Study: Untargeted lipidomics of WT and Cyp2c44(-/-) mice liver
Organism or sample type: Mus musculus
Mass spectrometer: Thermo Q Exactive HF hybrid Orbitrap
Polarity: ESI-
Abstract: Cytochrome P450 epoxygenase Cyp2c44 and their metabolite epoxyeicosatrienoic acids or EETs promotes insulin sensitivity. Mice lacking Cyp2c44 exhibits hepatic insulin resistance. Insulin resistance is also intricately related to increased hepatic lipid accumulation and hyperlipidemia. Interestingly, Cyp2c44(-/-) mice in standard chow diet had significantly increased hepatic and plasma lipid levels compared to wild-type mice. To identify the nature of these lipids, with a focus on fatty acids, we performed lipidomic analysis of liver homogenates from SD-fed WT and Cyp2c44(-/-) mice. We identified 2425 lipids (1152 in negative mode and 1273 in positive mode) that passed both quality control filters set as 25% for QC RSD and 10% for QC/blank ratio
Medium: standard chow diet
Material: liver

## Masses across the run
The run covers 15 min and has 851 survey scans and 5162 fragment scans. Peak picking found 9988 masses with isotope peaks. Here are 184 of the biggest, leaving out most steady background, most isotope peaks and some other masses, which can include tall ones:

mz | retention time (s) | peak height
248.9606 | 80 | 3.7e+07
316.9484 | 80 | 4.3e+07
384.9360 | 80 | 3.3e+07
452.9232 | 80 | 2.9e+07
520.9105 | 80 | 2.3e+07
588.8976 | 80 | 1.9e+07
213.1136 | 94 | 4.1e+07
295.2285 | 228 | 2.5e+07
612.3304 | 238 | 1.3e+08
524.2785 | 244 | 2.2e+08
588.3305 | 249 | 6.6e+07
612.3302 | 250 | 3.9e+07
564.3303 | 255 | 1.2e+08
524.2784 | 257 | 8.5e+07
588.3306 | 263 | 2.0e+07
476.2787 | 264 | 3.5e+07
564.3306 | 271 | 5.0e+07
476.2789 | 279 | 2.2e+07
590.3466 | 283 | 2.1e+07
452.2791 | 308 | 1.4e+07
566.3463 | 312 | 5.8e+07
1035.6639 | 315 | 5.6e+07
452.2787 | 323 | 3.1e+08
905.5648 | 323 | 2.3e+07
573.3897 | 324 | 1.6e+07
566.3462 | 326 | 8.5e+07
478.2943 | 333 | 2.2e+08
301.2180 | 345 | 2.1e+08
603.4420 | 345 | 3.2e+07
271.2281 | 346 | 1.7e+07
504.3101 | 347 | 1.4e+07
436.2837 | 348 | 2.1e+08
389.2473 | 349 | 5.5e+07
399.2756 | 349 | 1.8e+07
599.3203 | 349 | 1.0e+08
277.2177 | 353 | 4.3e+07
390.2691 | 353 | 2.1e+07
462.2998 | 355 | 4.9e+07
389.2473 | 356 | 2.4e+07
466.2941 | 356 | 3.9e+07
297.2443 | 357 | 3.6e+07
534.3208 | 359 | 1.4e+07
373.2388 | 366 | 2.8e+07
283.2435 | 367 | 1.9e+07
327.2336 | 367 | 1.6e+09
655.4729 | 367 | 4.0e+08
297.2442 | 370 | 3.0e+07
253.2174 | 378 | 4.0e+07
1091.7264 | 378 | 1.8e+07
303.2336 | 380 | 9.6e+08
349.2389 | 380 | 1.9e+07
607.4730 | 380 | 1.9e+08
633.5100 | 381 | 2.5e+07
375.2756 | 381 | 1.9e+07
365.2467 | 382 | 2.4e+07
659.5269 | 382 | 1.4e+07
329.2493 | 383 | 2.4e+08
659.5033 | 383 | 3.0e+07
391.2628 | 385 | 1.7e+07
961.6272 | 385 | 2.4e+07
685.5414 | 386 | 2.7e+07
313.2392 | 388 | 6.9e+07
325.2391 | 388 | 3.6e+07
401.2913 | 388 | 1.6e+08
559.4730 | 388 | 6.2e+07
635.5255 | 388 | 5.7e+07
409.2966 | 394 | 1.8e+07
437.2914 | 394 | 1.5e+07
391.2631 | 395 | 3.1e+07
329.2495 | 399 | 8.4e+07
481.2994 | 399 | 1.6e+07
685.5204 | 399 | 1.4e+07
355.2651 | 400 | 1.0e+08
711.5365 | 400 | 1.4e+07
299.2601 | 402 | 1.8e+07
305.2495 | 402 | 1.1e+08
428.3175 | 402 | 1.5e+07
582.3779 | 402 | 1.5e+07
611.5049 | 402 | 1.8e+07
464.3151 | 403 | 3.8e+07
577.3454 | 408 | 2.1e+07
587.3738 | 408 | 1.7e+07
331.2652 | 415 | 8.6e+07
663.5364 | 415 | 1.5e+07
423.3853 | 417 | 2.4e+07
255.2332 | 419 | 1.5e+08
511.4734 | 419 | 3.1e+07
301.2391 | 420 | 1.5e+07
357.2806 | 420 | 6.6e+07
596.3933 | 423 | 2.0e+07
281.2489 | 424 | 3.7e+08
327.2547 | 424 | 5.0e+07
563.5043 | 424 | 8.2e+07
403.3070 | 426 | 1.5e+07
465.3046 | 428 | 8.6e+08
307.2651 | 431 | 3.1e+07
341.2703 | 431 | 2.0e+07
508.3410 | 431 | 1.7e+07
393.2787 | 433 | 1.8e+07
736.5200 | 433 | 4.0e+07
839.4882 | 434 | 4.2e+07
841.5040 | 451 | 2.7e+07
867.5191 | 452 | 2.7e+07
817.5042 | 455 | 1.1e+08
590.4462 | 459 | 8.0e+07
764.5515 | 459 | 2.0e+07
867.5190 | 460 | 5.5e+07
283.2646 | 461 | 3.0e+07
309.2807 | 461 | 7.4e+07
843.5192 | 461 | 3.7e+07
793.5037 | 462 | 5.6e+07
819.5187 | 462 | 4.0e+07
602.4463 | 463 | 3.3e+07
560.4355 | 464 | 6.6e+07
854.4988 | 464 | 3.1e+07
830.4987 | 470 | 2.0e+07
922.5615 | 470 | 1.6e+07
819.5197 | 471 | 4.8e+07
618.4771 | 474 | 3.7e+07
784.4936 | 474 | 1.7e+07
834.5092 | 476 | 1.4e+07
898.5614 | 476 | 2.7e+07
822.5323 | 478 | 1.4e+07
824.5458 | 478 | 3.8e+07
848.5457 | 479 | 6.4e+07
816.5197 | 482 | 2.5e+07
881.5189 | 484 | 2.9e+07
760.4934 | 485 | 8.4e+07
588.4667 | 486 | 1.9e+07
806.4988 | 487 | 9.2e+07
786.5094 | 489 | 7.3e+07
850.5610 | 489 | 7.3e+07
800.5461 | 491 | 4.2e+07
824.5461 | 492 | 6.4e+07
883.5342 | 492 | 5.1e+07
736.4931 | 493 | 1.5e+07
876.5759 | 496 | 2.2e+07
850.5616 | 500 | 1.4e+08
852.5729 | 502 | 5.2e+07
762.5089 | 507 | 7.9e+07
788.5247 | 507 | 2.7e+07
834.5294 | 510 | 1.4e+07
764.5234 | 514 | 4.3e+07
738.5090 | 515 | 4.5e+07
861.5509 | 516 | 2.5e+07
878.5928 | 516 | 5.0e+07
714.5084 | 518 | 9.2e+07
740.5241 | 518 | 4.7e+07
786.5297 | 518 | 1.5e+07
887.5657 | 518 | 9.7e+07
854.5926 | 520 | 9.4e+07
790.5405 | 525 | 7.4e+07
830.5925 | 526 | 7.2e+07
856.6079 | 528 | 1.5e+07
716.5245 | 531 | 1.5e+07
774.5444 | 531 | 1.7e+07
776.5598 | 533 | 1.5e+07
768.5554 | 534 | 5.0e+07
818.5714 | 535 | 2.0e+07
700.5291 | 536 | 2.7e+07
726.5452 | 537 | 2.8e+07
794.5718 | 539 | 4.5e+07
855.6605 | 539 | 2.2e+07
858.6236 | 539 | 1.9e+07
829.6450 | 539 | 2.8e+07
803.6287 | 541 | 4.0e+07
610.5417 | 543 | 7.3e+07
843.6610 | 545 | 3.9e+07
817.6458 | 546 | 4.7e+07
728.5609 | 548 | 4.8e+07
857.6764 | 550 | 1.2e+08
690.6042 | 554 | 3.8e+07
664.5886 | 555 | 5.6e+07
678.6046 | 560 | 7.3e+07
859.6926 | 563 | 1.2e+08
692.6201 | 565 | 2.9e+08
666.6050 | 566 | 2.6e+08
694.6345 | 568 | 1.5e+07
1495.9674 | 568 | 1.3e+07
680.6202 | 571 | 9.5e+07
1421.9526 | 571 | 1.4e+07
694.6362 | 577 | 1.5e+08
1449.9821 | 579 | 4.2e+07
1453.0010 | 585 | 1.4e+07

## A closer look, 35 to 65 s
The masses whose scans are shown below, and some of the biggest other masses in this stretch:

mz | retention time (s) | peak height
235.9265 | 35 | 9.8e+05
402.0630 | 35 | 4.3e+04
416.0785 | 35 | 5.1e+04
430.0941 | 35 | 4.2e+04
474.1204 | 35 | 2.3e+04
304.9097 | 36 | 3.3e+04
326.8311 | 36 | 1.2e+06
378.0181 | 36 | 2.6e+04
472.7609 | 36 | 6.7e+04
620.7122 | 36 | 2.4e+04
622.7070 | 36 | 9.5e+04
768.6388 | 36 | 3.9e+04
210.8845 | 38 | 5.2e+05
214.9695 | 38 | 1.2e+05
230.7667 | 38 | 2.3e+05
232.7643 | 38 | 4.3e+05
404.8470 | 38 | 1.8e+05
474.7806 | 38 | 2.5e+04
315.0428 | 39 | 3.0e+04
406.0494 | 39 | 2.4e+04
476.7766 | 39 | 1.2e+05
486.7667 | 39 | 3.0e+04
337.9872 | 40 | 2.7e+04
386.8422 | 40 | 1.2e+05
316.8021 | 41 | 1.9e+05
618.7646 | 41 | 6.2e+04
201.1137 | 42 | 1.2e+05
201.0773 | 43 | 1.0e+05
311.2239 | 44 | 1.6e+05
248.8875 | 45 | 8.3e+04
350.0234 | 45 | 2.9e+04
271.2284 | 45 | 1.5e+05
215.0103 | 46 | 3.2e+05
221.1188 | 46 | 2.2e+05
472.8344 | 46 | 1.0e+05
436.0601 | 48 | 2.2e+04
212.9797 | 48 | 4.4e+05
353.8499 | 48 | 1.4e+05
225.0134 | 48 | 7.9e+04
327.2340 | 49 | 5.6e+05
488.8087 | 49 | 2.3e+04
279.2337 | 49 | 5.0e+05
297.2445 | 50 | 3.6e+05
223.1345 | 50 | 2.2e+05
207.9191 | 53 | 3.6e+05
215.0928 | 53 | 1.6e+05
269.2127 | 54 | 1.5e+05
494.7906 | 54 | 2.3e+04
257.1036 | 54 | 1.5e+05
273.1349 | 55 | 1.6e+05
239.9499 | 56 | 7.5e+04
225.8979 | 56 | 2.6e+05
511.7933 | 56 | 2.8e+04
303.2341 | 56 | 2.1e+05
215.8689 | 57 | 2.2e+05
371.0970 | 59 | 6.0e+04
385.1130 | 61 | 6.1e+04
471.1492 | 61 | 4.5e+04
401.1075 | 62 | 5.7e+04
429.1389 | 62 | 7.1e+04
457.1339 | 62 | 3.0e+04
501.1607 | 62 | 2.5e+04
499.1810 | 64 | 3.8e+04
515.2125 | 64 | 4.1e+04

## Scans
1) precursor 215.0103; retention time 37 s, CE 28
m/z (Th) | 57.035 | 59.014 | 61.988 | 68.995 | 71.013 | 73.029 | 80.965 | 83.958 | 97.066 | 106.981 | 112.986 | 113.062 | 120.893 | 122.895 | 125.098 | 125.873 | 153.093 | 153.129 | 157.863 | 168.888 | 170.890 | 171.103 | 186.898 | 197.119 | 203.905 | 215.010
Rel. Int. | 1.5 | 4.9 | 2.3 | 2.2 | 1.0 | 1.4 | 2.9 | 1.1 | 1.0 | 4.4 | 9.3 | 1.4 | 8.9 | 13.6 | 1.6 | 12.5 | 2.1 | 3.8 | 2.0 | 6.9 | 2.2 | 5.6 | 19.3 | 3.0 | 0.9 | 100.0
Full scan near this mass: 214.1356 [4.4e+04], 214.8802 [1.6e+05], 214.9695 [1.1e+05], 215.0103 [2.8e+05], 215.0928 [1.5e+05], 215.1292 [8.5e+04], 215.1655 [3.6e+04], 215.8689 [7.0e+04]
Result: Fragments with one fitting formula: 59.014 C2H3O2-, 57.035 C3H5O-. No confident formula. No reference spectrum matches. The spectrum may be mixed.

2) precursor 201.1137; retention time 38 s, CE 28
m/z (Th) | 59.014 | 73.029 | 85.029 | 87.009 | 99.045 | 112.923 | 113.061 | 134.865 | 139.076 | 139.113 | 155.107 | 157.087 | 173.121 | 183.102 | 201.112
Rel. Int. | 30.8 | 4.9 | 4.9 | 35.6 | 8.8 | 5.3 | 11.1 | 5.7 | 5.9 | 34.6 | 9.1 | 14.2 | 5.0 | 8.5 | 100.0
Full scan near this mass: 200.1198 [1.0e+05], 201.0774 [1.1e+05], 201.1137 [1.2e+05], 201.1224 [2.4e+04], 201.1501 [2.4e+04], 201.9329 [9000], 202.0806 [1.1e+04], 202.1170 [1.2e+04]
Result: Composition C10H17O4-; not identified further. (p = 1.00).
Peaks:
- 201.112 C10H17O4- (precursor)
- 183.102 C10H15O3- loss of H2O
- 157.087 C8H13O3- loss of C2H4O
- 155.107 C9H15O2- loss of CH2O2
- 139.113 C9H15O- loss of CH2O3
- 139.076 C8H11O2- loss of C2H6O2
- 113.061 C6H9O2- loss of C4H8O2
- 99.045 C5H7O2- loss of C5H10O2
- 87.009 C3H3O3- loss of C7H14O
- 85.029 C4H5O2- loss of C6H12O2
- 59.014 C2H3O2- loss of C8H14O2

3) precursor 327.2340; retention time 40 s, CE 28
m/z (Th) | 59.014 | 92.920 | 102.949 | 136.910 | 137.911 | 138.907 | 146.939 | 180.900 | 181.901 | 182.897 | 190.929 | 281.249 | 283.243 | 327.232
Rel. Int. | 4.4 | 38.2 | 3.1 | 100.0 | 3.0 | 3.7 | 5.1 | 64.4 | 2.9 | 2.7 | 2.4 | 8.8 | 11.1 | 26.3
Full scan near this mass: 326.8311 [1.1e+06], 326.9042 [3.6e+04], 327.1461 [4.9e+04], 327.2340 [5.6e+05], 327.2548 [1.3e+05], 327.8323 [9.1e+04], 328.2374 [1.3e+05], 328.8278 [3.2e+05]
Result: Best ion formula, uncertain: C22H31O2-. Possibly formed in the source. Some main peaks are unassigned, so the spectrum may be mixed. The spectrum may be mixed.

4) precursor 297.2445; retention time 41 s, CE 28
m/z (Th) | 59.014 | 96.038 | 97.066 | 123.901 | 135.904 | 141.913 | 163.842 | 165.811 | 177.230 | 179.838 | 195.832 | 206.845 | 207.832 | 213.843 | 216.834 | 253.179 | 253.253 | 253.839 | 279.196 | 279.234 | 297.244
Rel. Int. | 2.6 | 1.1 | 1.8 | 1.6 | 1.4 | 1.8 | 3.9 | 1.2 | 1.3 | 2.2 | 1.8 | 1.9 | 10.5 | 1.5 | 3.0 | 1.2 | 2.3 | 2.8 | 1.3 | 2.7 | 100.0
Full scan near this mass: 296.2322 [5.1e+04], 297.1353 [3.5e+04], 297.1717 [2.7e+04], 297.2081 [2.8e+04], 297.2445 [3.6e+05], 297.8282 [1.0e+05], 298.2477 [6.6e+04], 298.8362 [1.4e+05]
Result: Composition C18H33O3-; not identified further.

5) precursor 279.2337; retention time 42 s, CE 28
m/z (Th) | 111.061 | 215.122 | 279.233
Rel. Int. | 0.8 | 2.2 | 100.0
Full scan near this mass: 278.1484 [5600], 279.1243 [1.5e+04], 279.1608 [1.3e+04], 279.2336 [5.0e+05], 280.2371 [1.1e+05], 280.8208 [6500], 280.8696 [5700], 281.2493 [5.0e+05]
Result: Best ion formula, uncertain: C18H31O2-. This scan alone may not settle the call.

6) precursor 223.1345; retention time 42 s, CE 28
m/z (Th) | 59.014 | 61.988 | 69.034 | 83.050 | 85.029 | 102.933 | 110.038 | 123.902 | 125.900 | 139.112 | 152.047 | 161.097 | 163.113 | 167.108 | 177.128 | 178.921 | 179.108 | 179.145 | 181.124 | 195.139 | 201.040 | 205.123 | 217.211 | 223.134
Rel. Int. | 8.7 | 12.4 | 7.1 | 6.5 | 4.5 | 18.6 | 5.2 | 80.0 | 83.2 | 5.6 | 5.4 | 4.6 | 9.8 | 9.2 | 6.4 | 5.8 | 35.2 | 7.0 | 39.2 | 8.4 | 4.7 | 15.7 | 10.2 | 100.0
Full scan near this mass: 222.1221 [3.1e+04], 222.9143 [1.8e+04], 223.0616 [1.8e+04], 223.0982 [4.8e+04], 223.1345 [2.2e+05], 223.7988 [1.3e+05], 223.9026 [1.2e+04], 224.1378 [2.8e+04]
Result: Composition C13H19O3-; not identified further. Some main peaks are unassigned, so the spectrum may be mixed. The spectrum may be mixed.

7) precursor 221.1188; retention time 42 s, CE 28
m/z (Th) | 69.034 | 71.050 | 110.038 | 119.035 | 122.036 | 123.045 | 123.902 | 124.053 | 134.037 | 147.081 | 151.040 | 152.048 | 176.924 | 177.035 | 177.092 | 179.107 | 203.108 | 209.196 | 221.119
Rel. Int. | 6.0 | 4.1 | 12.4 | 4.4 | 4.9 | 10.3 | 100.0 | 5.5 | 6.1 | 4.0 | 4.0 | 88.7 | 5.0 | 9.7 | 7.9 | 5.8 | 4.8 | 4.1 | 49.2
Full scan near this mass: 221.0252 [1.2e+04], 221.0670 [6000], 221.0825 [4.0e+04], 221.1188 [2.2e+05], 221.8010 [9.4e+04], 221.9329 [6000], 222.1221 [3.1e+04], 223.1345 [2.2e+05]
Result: Composition C13H17O3-; not identified further. (p = 0.99).
Peaks:
- 221.119 C13H17O3- (precursor)
- 203.108 C13H15O2- loss of H2O
- 179.107 C11H15O2- loss of C2H2O
- 177.092 C11H13O2- loss of C2H4O
- 152.048 C8H8O3-•
- 123.045 C7H7O2- loss of C6H10O
- 110.038 C6H6O2-•
- 71.050 C4H7O- loss of C9H10O2

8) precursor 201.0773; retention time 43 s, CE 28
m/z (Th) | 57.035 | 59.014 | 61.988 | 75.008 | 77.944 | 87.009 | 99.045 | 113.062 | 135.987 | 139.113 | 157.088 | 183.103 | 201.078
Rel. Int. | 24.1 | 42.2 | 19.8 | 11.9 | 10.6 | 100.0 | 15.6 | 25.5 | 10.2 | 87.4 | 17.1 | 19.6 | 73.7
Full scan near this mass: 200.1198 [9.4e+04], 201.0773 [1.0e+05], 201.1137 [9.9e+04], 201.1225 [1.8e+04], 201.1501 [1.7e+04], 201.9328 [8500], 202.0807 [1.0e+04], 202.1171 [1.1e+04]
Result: Composition C9H13O5-; not identified further. This scan alone may not settle the call. (p = 0.97) The spectrum may be mixed.
Peaks:
- 201.078 C9H13O5- (precursor)
- 157.088 C8H13O3- loss of CO2
- 113.062 C6H9O2- loss of C3H4O3
- 99.045 C5H7O2- loss of C4H6O3
- 87.009 C3H3O3- loss of C6H10O2
- 75.008 C2H3O3- loss of C7H10O2
- 59.014 C2H3O2- loss of C7H10O3
- 57.035 C3H5O- loss of C6H8O4

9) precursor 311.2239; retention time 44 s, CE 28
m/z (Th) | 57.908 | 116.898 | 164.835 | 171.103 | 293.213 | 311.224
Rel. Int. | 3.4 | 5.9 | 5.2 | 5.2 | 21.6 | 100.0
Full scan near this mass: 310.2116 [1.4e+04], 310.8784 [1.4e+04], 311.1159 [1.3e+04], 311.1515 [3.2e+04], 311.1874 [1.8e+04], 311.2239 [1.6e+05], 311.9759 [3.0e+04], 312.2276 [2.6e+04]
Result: A weak lead: FA 18:2;O2, C18H32O4, [M-H]-. (p = 0.51).
Peaks:
- 311.224 C18H31O4- (precursor)
- 293.213 C18H29O3- loss of H2O
- 171.103 C9H15O3- loss of C9H16O

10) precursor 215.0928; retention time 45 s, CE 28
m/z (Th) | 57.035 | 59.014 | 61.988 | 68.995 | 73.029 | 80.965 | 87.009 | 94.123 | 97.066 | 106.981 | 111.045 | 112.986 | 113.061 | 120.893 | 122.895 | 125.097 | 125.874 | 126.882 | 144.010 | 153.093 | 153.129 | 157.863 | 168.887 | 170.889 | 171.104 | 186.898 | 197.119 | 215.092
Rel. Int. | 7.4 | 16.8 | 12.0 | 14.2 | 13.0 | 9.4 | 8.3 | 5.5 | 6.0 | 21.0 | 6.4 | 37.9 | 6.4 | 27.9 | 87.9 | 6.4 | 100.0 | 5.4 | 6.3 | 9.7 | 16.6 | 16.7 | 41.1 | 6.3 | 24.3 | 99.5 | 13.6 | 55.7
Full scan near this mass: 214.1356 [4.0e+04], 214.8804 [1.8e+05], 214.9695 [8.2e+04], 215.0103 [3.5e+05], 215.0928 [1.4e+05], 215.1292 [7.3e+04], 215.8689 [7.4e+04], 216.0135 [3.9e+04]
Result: Best ion formula, uncertain: C10H15O5-. This spectrum alone may not be enough to confirm it. The spectrum may be mixed.

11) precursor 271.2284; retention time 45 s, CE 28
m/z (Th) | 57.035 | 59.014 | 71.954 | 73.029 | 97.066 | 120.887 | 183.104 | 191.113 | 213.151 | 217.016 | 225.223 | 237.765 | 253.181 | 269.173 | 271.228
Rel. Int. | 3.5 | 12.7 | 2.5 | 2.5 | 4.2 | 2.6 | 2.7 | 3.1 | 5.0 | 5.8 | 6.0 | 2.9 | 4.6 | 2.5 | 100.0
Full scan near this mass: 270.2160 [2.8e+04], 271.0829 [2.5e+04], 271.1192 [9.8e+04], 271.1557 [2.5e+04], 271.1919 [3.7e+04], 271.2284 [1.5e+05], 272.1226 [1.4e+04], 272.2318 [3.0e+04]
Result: Composition C16H31O3-; not identified further. (p = 0.91).
Peaks:
- 271.228 C16H31O3- (precursor)
- 225.223 C15H29O- loss of CH2O2
- 213.151 C12H21O3- loss of C4H10
- 97.066 C6H9O- loss of C10H22O2
- 59.014 C2H3O2-
- 57.035 C3H5O-

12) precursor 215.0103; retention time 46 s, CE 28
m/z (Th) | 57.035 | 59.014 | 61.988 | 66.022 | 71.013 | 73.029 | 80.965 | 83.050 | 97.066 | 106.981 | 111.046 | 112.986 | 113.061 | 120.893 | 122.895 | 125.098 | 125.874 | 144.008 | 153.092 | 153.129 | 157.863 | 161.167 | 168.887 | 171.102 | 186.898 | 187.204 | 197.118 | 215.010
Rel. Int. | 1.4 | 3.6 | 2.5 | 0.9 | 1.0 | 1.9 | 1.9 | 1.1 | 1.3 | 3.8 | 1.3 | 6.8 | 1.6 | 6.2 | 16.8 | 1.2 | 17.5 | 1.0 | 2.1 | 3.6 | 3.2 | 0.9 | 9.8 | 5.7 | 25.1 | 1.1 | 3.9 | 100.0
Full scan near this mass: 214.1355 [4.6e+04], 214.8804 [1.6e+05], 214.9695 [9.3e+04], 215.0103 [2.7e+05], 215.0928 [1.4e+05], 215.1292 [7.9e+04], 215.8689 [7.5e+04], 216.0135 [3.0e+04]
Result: Fragments with one fitting formula: 111.046 C6H7O2-, 59.014 C2H3O2-, 57.035 C3H5O-. No confident formula. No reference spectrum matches. The spectrum may be mixed.

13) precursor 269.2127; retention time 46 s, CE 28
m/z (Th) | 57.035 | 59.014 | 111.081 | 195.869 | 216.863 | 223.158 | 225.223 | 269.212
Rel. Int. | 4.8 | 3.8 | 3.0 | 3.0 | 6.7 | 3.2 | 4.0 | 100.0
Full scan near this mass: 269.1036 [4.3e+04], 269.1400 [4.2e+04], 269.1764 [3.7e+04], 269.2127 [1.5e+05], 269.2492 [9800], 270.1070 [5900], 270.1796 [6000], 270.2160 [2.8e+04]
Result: Best ion formula, uncertain: C16H29O3-. (p = 0.71).
Peaks:
- 269.212 C16H29O3- (precursor)
- 225.223 C15H29O- loss of CO2
- 111.081 C7H11O- loss of C9H18O2
- 59.014 C2H3O2-
- 57.035 C3H5O-

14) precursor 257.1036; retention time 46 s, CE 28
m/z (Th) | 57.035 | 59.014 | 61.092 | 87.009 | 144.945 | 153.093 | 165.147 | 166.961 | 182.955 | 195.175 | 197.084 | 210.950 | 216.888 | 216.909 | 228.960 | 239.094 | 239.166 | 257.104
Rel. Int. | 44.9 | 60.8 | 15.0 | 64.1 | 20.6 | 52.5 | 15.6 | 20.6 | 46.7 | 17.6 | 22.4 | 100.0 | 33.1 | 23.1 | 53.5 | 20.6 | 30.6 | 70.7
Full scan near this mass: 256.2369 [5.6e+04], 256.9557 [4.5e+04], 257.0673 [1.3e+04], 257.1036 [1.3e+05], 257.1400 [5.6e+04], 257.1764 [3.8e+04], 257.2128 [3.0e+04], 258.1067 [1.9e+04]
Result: Best ion formula, uncertain: C12H17O6-. The spectrum may be mixed.

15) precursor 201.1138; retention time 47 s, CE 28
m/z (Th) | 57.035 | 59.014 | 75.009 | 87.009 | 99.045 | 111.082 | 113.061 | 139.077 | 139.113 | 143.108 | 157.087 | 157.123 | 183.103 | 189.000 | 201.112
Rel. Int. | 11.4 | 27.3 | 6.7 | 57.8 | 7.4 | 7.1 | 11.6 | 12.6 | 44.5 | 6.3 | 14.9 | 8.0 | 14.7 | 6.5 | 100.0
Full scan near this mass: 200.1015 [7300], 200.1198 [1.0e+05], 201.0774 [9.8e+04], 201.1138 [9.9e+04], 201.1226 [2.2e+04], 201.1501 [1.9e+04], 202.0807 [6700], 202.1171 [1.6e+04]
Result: Formula candidates: C10H17O4-, score 0.96. Under C10H17O4-: peaks explained: 183.103 C10H15O3-, 157.123 C9H17O2-, 157.087 C8H13O3-, 143.108 C8H15O2-, 139.113 C9H15O-, 139.077 C8H11O2-, 113.061 C6H9O2-, 111.082 C7H11O-, 99.045 C5H7O2-, 87.009 C3H3O3-, 75.009 C2H3O3-, 59.014 C2H3O2-, 57.035 C3H5O-. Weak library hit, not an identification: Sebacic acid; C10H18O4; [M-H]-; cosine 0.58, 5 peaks. The spectrum may be mixed.

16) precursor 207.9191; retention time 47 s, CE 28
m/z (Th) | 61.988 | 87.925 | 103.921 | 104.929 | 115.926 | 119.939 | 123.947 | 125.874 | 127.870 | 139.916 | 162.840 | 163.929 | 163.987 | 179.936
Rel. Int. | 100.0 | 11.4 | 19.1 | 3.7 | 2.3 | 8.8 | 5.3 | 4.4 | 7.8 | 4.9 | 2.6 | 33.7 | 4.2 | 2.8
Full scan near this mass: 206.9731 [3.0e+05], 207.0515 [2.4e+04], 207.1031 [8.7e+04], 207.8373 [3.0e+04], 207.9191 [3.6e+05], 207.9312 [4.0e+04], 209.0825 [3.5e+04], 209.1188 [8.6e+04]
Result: Reads as inorganic or metal-containing ion. (p = 0.80)

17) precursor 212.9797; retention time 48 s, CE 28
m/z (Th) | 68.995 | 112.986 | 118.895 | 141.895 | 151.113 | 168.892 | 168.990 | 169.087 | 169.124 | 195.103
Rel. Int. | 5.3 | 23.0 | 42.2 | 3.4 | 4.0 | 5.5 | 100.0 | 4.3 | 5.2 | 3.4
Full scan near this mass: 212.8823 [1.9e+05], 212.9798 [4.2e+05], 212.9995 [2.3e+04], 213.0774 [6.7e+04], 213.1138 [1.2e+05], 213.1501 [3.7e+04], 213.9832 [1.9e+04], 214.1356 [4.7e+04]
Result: [M-H]- of C4HF7O2, probably PFBA, O=C(O)C(F)(F)C(F)(F)C(F)(F)F. (p = 0.81) The spectrum may be mixed.
Peaks:
- 168.990 C3F7- loss of CO2
- 112.986 C2F3O2- loss of C2F4
Ranked candidates for C4HF7O2 [M-H]-:
- PFBA, O=C(O)C(F)(F)C(F)(F)C(F)(F)F 0.81
- 2,3,3,3-tetrafluoro-2-(trifluoromethyl)propanoic acid, O=C(O)C(F)(C(F)(F)F)C(F)(F)F 0.08
- none of these 0.11

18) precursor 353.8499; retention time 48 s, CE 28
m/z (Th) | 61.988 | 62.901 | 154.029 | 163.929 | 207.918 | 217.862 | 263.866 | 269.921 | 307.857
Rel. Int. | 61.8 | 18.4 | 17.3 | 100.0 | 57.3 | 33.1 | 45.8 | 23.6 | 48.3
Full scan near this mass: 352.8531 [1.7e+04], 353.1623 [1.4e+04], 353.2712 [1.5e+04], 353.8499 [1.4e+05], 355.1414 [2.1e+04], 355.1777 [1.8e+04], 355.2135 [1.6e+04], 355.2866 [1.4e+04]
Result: Reads as inorganic or metal-containing ion. (p = 0.80)

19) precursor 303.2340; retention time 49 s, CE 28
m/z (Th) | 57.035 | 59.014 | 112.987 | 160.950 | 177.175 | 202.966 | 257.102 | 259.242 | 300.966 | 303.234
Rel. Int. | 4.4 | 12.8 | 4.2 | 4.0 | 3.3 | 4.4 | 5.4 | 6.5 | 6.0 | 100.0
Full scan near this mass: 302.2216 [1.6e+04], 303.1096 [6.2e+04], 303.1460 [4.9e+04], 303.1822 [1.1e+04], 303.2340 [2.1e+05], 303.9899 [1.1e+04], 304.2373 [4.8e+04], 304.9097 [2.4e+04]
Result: Best ion formula, uncertain: C20H31O2-. This scan alone may not settle the call.

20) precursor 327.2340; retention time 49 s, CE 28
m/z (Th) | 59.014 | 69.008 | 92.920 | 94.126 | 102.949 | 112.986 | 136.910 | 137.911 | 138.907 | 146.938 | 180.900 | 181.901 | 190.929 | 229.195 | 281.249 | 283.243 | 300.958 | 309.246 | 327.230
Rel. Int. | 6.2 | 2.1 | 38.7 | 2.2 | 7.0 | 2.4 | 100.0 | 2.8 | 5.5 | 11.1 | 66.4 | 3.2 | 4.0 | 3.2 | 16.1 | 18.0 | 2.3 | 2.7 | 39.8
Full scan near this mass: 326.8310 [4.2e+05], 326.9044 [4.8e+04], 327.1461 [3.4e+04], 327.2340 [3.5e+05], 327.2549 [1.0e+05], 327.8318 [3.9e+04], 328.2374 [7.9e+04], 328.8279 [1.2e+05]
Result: Best ion formula, uncertain: C22H31O2-. Some main peaks are unassigned, so the spectrum may be mixed. The spectrum may be mixed.

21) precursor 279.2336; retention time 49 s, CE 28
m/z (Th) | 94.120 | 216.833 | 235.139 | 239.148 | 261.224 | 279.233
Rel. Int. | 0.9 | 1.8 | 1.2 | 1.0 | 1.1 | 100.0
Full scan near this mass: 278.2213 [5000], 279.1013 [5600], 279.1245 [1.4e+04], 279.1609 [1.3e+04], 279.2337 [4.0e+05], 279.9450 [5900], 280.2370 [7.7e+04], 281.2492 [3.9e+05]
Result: Best ion formula, uncertain: C18H31O2-. This scan alone may not settle the call.

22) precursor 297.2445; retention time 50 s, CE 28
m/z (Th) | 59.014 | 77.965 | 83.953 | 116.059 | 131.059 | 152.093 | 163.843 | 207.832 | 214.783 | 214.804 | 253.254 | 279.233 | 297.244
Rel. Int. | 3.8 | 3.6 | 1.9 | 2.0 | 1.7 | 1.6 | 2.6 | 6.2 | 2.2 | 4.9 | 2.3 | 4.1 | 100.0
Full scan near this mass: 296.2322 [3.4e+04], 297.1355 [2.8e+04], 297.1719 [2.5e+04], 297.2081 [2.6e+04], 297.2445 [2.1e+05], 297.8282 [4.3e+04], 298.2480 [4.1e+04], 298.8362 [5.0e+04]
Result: Best ion formula, uncertain: C18H33O3-. This scan alone may not settle the call.

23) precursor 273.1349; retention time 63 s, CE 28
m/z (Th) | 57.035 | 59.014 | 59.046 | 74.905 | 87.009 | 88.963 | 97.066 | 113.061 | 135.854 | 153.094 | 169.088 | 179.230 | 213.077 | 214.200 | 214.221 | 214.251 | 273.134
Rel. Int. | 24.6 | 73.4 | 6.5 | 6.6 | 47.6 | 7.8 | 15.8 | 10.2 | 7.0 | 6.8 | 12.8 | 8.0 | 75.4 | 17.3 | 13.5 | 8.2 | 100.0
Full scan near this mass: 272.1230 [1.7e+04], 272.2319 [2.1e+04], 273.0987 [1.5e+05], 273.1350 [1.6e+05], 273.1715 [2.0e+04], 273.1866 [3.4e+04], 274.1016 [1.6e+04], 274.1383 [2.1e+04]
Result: Composition C13H21O6-; not identified further. (p = 1.00).
Peaks:
- 273.134 C13H21O6- (precursor)
- 213.077 C10H13O5- loss of C3H8O
- 169.088 C9H13O3- loss of C4H8O3
- 113.061 C6H9O2- loss of C7H12O4
- 97.066 C6H9O- loss of C7H12O5
- 87.009 C3H3O3- loss of C10H18O3
- 59.014 C2H3O2-
- 57.035 C3H5O-

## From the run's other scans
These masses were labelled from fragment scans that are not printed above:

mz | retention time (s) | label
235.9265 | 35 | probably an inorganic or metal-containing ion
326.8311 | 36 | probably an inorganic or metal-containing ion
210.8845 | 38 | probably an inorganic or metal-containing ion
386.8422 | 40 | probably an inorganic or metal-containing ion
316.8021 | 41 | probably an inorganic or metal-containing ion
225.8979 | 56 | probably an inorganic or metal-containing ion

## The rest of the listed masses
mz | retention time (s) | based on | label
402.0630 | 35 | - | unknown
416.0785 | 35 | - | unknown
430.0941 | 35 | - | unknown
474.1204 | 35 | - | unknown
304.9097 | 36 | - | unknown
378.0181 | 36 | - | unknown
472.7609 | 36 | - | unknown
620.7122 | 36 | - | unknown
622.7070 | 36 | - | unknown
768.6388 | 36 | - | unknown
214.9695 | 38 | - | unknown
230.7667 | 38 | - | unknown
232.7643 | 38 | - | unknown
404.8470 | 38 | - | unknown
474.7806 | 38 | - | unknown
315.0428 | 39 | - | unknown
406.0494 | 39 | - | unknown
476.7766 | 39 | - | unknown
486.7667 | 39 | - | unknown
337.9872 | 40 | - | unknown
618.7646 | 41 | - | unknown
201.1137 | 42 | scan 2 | C10H17O4-
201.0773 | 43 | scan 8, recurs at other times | probably C9H13O5- (the spectrum may be mixed) (perhaps background, or a peak's tail)
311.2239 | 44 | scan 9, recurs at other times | tentatively FA 18:2;O2, C18H32O4 [M-H]- (perhaps background, or a peak's tail)
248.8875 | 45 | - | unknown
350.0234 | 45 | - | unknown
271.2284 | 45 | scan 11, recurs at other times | C16H31O3- (perhaps background, or a peak's tail)
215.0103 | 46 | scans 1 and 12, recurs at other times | unknown (perhaps background, or a peak's tail)
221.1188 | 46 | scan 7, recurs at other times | C13H17O3- (perhaps background, or a peak's tail)
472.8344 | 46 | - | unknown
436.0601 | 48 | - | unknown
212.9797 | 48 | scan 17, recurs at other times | likely PFBA, C4HF7O2 [M-H]- (the spectrum may be mixed), usually a lab contaminant (perhaps background, or a peak's tail)
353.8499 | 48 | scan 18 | probably an inorganic or metal-containing ion
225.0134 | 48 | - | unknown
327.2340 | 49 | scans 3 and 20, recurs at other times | tentatively C22H31O2- (the spectrum may be mixed) (perhaps background, or a peak's tail)
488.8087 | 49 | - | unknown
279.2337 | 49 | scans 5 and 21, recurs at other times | tentatively C18H31O2- (perhaps background, or a peak's tail)
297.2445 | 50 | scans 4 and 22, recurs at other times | probably C18H33O3- (perhaps background, or a peak's tail)
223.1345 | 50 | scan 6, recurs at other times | probably C13H19O3- (the spectrum may be mixed) (perhaps background, or a peak's tail)
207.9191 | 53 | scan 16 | probably an inorganic or metal-containing ion
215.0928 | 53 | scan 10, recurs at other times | tentatively C10H15O5- (the spectrum may be mixed) (perhaps background, or a peak's tail)
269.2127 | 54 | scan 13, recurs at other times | tentatively C16H29O3- (perhaps background, or a peak's tail)
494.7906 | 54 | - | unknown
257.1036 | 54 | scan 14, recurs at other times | tentatively C12H17O6- (the spectrum may be mixed) (perhaps background, or a peak's tail)
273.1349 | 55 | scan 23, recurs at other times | C13H21O6- (perhaps background, or a peak's tail)
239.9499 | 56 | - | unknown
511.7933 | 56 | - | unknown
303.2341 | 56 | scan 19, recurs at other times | tentatively C20H31O2- (perhaps background, or a peak's tail)
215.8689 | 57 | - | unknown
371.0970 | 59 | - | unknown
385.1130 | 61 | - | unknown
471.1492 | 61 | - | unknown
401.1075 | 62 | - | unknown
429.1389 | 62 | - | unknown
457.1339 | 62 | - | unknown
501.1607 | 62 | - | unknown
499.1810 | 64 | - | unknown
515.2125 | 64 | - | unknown